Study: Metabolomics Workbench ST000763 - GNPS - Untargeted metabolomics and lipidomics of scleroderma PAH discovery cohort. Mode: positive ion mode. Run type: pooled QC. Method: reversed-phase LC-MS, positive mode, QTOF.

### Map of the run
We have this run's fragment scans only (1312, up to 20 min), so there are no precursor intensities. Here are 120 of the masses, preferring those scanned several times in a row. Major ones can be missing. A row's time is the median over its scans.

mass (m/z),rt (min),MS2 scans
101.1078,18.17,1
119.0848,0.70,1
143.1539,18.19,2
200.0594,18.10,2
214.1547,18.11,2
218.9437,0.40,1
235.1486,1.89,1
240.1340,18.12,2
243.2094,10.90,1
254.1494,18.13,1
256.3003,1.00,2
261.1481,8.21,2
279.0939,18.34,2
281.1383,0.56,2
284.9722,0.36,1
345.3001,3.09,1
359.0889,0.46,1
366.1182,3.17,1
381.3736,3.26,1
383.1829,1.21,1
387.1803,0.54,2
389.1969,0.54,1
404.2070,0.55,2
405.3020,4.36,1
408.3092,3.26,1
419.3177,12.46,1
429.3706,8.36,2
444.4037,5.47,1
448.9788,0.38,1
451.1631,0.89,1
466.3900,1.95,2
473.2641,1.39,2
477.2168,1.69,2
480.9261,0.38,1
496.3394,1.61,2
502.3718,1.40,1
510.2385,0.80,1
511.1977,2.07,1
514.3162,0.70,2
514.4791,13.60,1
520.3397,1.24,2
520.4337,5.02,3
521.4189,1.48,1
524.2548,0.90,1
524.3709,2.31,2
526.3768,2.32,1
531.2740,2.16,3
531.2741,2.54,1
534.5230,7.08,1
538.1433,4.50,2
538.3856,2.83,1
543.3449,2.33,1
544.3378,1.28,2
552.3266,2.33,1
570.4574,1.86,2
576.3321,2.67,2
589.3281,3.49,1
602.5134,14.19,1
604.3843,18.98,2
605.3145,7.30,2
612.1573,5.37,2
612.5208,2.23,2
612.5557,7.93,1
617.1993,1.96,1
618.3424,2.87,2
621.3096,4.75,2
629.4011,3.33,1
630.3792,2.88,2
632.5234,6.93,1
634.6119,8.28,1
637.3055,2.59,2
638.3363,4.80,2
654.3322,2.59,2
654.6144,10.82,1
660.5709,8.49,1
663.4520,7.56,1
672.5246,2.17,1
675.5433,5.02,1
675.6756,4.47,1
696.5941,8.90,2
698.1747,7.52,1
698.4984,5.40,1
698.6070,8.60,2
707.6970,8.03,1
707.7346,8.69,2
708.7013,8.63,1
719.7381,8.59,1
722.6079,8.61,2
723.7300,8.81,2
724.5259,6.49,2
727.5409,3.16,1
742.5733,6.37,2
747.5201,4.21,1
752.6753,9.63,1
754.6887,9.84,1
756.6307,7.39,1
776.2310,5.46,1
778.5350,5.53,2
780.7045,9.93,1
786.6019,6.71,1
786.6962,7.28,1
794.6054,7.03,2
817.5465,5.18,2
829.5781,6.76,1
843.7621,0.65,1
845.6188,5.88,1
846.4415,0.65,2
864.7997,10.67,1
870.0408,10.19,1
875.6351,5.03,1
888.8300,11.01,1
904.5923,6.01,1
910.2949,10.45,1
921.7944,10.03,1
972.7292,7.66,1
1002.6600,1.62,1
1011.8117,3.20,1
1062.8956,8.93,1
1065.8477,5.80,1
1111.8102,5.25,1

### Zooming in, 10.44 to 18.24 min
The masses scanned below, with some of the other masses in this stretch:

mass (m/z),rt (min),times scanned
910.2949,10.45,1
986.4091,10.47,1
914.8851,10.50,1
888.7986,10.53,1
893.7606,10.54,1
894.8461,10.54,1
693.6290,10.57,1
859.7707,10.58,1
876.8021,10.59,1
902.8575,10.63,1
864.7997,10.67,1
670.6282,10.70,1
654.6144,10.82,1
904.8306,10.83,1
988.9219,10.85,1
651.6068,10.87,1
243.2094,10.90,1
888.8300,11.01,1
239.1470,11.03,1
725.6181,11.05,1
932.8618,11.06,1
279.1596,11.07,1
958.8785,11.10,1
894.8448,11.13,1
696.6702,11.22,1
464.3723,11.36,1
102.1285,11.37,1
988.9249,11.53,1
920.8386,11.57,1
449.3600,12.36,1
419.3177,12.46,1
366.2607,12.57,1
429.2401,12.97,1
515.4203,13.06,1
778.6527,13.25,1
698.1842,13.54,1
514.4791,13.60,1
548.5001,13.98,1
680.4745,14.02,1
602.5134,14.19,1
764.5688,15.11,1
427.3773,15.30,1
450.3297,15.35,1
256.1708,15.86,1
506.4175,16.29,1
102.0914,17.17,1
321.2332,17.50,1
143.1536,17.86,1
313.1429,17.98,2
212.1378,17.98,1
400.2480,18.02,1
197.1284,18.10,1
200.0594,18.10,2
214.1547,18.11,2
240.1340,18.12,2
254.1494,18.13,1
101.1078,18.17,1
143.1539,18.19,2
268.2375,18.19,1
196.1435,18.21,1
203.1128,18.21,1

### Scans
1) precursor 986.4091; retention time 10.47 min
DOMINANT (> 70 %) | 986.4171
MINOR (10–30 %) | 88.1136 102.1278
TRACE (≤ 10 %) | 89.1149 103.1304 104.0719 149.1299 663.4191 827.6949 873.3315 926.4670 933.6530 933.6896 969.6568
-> Fragments with one fitting formula: 104.0719 C4H10NO2+, 102.1278 C6H16N+.

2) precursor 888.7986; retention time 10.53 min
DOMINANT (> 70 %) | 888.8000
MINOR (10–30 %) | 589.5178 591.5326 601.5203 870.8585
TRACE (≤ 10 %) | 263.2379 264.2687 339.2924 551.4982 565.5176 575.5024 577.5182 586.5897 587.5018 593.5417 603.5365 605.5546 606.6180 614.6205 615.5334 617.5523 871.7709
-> Level 3: TG 53:3 | C56H102O6 | [M+NH4]+.
Fragment ions:
  m/z 264.2687 C18H34N+
  m/z 565.5176 C36H69O4+
  m/z 575.5024 C37H67O4+
  m/z 577.5182 C37H69O4+
  m/z 587.5018 C38H67O4+
  m/z 589.5178 C38H69O4+
  m/z 591.5326 C38H71O4+
  m/z 601.5203 C39H69O4+
  m/z 603.5365 C39H71O4+
  m/z 614.6205 C42H80NO+
  m/z 615.5334 C40H71O4+
  m/z 617.5523 C40H73O4+
  m/z 871.7709 C56H103O6+ loss of NH3
  m/z 888.8000 precursor

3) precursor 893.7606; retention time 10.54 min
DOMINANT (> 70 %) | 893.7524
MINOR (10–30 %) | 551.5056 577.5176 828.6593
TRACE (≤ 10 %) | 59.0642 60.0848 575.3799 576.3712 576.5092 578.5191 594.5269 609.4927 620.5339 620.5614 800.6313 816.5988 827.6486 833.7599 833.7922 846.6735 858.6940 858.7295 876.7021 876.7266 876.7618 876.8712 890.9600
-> Comes out with scan 2, and together they fit one molecule, C56H102O6, as [M+NH4]+ there and [M+Na]+ here. That would make the ion C56H102NaO6+.

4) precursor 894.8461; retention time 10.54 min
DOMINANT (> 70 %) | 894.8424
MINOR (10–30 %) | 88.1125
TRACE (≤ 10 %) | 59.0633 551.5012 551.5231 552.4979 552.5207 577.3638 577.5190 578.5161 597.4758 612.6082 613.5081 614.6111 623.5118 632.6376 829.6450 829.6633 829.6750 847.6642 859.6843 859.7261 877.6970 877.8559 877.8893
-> Best ion formula, uncertain: C56H112NO6+.

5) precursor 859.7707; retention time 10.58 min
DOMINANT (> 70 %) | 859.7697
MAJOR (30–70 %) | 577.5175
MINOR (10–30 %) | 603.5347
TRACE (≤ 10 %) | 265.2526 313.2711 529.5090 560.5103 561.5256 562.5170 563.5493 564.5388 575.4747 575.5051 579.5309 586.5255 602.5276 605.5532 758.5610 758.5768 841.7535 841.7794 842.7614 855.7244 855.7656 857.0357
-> Likely formula C55H102O6 ([M+H]+, ion C55H103O6+). (p = 0.97). Likely class: Glycerolipids.
Fragment ions:
  m/z 575.5051 C37H67O4+
  m/z 577.5175 C37H69O4+
  m/z 603.5347 C39H71O4+
  m/z 859.7697 precursor

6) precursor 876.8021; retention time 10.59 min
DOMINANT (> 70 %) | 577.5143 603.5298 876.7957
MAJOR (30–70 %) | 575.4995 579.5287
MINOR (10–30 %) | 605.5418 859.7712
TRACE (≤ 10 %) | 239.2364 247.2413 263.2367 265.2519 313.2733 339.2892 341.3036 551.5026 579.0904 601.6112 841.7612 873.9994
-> Elutes with scan 5, and the two masses fit one molecule, C55H102O6, as [M+H]+ there and [M+NH4]+ here. triacylglycerol; TG 52:2; C55H102O6; [M+NH4]+.
Fragment ions:
  m/z 265.2519 C18H33O+
  m/z 605.5418 C38H71NO4+•
  m/z 859.7712 C55H103O6+ loss of NH3
  m/z 876.7957 precursor

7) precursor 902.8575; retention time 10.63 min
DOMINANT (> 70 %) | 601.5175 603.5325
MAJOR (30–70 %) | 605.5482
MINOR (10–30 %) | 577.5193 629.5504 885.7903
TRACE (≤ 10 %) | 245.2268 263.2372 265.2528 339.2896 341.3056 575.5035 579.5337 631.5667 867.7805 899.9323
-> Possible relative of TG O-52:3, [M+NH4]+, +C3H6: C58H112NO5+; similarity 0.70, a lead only.

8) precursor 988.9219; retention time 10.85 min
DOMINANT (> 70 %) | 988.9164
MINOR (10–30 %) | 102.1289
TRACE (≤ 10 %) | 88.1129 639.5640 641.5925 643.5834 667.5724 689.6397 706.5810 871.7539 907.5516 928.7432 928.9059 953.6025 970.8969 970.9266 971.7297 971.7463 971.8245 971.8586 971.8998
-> Fragments with one fitting formula: 102.1289 C6H16N+, 88.1129 C5H14N+.

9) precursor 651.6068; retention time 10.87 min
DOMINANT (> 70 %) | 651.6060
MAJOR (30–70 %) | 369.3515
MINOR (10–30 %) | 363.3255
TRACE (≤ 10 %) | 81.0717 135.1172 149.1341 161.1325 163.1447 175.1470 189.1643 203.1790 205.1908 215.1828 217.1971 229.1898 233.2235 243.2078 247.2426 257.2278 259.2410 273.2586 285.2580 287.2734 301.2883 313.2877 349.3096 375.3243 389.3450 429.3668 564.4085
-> A weak lead: CE 18:1, C45H78O2, [M+H]+. (p = 0.60).
Fragment ions:
  m/z 287.2734 C21H35+
  m/z 363.3255 C24H43O2+
  m/z 369.3515 C27H45+
  m/z 375.3243 C25H43O2+
  m/z 651.6060 precursor

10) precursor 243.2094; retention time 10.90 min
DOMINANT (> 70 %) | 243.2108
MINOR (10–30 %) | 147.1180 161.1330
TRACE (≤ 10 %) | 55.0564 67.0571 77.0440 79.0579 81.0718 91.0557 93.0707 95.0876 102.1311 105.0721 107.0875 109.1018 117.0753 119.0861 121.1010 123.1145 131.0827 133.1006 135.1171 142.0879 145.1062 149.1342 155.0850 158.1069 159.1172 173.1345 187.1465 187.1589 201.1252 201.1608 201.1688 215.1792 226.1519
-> Best ion formula, uncertain: C18H27+. (p = 0.55).
Structure candidates for C18H26 [M+H]+, most likely first:
  0.20 CC12CC=C3C4CCCCC4=CCC3C1CCC2
  0.07 CC12CC=C3C4CCCC=C4CCC3C1CCC2
  0.06 CC12C=CC3C4CCCCC4=CCC3C1CCC2
  0.67 other
Fragment ions:
  m/z 93.0707 C7H9+ loss of C11H18
  m/z 109.1018 C8H13+ loss of C10H14
  m/z 119.0861 C9H11+ loss of C9H16
  m/z 121.1010 C9H13+ loss of C9H14
  m/z 133.1006 C10H13+ loss of C8H14
  m/z 135.1171 C10H15+ loss of C8H12
  m/z 147.1180 C11H15+ loss of C7H12
  m/z 159.1172 C12H15+ loss of C6H12
  m/z 161.1330 C12H17+ loss of C6H10
  m/z 215.1792 C16H23+ loss of C2H4
  m/z 243.2108 precursor

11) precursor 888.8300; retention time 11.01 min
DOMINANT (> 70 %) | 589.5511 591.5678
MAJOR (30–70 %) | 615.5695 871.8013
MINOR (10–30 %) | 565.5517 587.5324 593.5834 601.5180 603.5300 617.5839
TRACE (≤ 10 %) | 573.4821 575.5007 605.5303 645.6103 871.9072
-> Ion formula C57H110NO5+; adduct and structure open.

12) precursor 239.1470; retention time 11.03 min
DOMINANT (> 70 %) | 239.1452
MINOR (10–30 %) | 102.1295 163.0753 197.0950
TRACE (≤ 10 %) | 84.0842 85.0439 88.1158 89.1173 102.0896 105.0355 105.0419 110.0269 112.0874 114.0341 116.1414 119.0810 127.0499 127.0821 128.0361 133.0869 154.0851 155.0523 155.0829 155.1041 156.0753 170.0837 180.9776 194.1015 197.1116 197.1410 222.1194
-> Fragments with one fitting formula: 119.0810 C4H11N2O2+.

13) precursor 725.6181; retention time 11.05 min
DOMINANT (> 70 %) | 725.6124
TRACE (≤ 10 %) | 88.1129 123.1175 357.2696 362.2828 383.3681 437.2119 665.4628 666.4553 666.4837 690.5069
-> Fragments with one fitting formula: 123.1175 C9H15+, 88.1129 C5H14N+.

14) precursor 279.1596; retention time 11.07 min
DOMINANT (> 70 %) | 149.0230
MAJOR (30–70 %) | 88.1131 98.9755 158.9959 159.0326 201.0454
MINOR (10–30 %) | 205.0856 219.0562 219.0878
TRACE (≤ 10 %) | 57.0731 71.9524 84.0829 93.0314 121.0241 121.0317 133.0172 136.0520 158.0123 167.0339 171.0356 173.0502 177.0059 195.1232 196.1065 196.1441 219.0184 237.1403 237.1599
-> Probably not a sample metabolite as such: calcium adduct ion, CaC10H27N2O4+. (p = 0.73)

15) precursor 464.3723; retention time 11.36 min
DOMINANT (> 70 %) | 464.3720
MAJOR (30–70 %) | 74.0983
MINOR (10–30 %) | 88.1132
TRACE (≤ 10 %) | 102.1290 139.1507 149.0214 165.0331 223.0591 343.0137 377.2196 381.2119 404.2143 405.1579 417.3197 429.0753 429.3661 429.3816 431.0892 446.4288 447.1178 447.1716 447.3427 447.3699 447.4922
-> Ion formula C28H50NO4+; adduct and structure open. A better scan would help confirm this.

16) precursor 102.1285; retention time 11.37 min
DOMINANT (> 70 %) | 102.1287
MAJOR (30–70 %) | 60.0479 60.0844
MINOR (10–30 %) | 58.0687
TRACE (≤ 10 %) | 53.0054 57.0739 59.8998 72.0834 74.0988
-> Best ion formula, uncertain: C6H16N+. Much of the strong signal is not assigned to this ion.

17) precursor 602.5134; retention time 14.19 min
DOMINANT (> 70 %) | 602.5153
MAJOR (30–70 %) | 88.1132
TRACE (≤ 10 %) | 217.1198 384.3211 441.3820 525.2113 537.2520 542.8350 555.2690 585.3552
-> Fragments with one fitting formula: 88.1132 C5H14N+. Ranked ion formulas (unconfirmed): C38H68NO4+ 0.44.

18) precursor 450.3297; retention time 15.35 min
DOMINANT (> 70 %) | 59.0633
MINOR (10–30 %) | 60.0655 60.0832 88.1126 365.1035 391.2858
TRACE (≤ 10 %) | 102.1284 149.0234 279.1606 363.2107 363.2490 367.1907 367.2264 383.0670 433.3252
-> Fragments with one fitting formula: 102.1284 C6H16N+, 88.1126 C5H14N+.

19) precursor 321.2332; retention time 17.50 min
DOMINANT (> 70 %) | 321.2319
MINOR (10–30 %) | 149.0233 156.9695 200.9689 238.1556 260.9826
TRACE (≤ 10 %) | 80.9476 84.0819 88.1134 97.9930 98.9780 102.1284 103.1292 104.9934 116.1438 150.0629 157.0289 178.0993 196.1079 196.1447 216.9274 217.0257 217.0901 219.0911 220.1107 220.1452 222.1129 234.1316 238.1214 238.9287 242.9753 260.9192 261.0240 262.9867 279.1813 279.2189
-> Fragments with one fitting formula: 116.1438 C7H18N+, 102.1284 C6H16N+, 88.1134 C5H14N+, 84.0819 C5H10N+. Commonly read as 84.0819 (lysine or pipecolate immonium), though other structures fit.

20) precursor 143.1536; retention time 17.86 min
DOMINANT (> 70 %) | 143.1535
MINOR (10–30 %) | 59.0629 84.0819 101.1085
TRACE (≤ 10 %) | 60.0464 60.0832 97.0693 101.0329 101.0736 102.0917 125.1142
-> Likely formula C8H18N2 ([M+H]+, ion C8H19N2+). (p = 0.87). Likely class: Organonitrogen compounds.
Structure candidates for C8H18N2 [M+H]+, most likely first:
  0.06 N,N'-di(propan-2-yl)ethene-1,2-diamine, CC(C)NC=CNC(C)C
  0.06 N,N'-di(propan-2-yl)ethanimidamide, CC(=NC(C)C)NC(C)C
  0.88 other
Fragment ions:
  m/z 84.0819 C5H10N+ loss of C3H9N
  m/z 101.1085 C5H13N2+ loss of C3H6
  m/z 143.1535 precursor

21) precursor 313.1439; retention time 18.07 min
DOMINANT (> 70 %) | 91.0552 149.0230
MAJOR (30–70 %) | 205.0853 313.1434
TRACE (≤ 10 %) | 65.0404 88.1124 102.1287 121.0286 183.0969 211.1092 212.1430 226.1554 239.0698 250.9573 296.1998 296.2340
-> [M+H]+ of C19H20O4; probably Benzyl butyl phthalate, CCCCOC(=O)c1ccccc1C(=O)OCc1ccccc1 or a near isomer. (p = 0.81). Likely class: Benzene and substituted derivatives.
Structure candidates for C19H20O4 [M+H]+, most likely first:
  0.45 Benzyl butyl phthalate, CCCCOC(=O)c1ccccc1C(=O)OCc1ccccc1
  0.55 other
Fragment ions:
  m/z 91.0552 C7H7+
  m/z 149.0230 C8H5O3+ loss of C11H16O
  m/z 205.0853 C12H13O3+ loss of C7H8O
  m/z 313.1434 precursor

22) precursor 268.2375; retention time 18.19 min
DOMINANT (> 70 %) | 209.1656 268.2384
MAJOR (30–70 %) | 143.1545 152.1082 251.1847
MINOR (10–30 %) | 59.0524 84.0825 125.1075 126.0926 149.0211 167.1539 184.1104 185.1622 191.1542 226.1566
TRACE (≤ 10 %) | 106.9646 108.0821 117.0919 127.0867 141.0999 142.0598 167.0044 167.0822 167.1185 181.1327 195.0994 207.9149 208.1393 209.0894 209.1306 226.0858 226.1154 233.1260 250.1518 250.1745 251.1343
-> Precursor loses C3H9N to 209.1656. Fragments with one fitting formula: 143.1545 C8H19N2+, 125.1075 C7H13N2+.

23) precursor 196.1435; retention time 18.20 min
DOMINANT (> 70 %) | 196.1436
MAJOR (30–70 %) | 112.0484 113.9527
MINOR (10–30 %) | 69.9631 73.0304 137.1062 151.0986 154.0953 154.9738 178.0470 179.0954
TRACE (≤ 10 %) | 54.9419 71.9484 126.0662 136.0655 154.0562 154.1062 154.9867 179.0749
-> Best ion formula, uncertain: C10H18N3O+. This ion alone may not settle the call. Much of the strong signal is not assigned to this ion.

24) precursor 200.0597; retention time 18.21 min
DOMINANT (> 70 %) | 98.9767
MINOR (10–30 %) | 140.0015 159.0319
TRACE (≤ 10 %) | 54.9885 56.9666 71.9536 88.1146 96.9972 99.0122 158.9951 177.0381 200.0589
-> Probably not a sample metabolite as such: calcium adduct ion, CaC7H14NO3+. (p = 0.58)

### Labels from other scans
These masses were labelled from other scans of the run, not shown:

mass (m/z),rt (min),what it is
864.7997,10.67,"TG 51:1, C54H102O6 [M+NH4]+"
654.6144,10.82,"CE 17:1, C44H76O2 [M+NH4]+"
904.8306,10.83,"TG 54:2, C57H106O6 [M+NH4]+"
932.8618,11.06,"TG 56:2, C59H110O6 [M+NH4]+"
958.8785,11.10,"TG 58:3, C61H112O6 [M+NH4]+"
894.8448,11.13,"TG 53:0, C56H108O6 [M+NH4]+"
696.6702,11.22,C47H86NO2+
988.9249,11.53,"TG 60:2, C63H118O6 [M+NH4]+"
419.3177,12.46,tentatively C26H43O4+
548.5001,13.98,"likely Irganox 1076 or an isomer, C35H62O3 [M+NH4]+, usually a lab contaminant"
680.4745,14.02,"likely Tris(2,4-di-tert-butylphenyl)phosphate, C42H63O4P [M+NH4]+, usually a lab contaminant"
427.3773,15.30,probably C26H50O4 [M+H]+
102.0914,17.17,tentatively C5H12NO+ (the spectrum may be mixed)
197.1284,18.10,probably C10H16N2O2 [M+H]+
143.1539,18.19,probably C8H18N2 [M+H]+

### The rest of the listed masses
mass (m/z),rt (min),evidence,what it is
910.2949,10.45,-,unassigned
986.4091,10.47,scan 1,unassigned
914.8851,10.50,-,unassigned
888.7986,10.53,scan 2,"TG 53:3, C56H102O6 [M+NH4]+"
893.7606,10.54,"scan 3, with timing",probably [M+Na]+ of the molecule that gives 888.7986 (TG 53:3)
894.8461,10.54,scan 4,tentatively C56H112NO6+
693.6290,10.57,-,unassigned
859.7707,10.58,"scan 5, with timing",probably [M+H]+ of the molecule that gives 876.8021 (TG 52:2)
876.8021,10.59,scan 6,"TG 52:2, C55H102O6 [M+NH4]+"
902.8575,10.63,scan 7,unassigned
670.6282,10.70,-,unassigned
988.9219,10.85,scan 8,unassigned
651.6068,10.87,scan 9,"tentatively CE 18:1, C45H78O2 [M+H]+"
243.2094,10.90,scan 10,tentatively C18H27+
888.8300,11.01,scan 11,probably C57H110NO5+
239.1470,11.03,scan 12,unassigned
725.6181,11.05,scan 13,unassigned
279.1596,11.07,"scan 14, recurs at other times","probably a calcium adduct ion (perhaps background, or a peak's tail)"
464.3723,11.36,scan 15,probably C28H50NO4+
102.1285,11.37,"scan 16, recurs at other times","tentatively C6H16N+ (the spectrum may be mixed) (perhaps background, or a peak's tail)"
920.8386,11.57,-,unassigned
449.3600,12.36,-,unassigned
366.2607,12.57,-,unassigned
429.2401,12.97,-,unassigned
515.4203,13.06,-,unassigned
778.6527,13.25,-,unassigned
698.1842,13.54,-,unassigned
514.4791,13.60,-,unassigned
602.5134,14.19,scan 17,unassigned
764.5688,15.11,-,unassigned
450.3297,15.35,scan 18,unassigned
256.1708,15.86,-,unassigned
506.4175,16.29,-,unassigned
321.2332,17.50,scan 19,unassigned
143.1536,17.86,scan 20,probably C8H18N2 [M+H]+
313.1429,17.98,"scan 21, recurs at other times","likely Benzyl butyl phthalate or an isomer, C19H20O4 [M+H]+, usually a lab contaminant (perhaps background, or a peak's tail)"
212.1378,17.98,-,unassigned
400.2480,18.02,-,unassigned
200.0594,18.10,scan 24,probably a calcium adduct ion
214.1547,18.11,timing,probably [M+NH4]+ of the molecule that gives 197.1284 (C10H16N2O2)
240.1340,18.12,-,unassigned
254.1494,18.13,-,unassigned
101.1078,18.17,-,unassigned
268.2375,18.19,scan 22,unassigned
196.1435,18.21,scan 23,tentatively C10H18N3O+ (the spectrum may be mixed)
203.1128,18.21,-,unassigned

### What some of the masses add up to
- At 10.53 min, 2 masses probably come from one molecule, TG 53:3 (C56H102O6): 888.7986 [M+NH4]+ and 893.7606 [M+Na]+.
- At 10.59 min, 2 masses probably come from one molecule, TG 52:2 (C55H102O6): 876.8021 [M+NH4]+ and 859.7707 [M+H]+.
- At 18.10 min, 2 masses probably come from one molecule, C10H16N2O2: 197.1284 [M+H]+ and 214.1547 [M+NH4]+.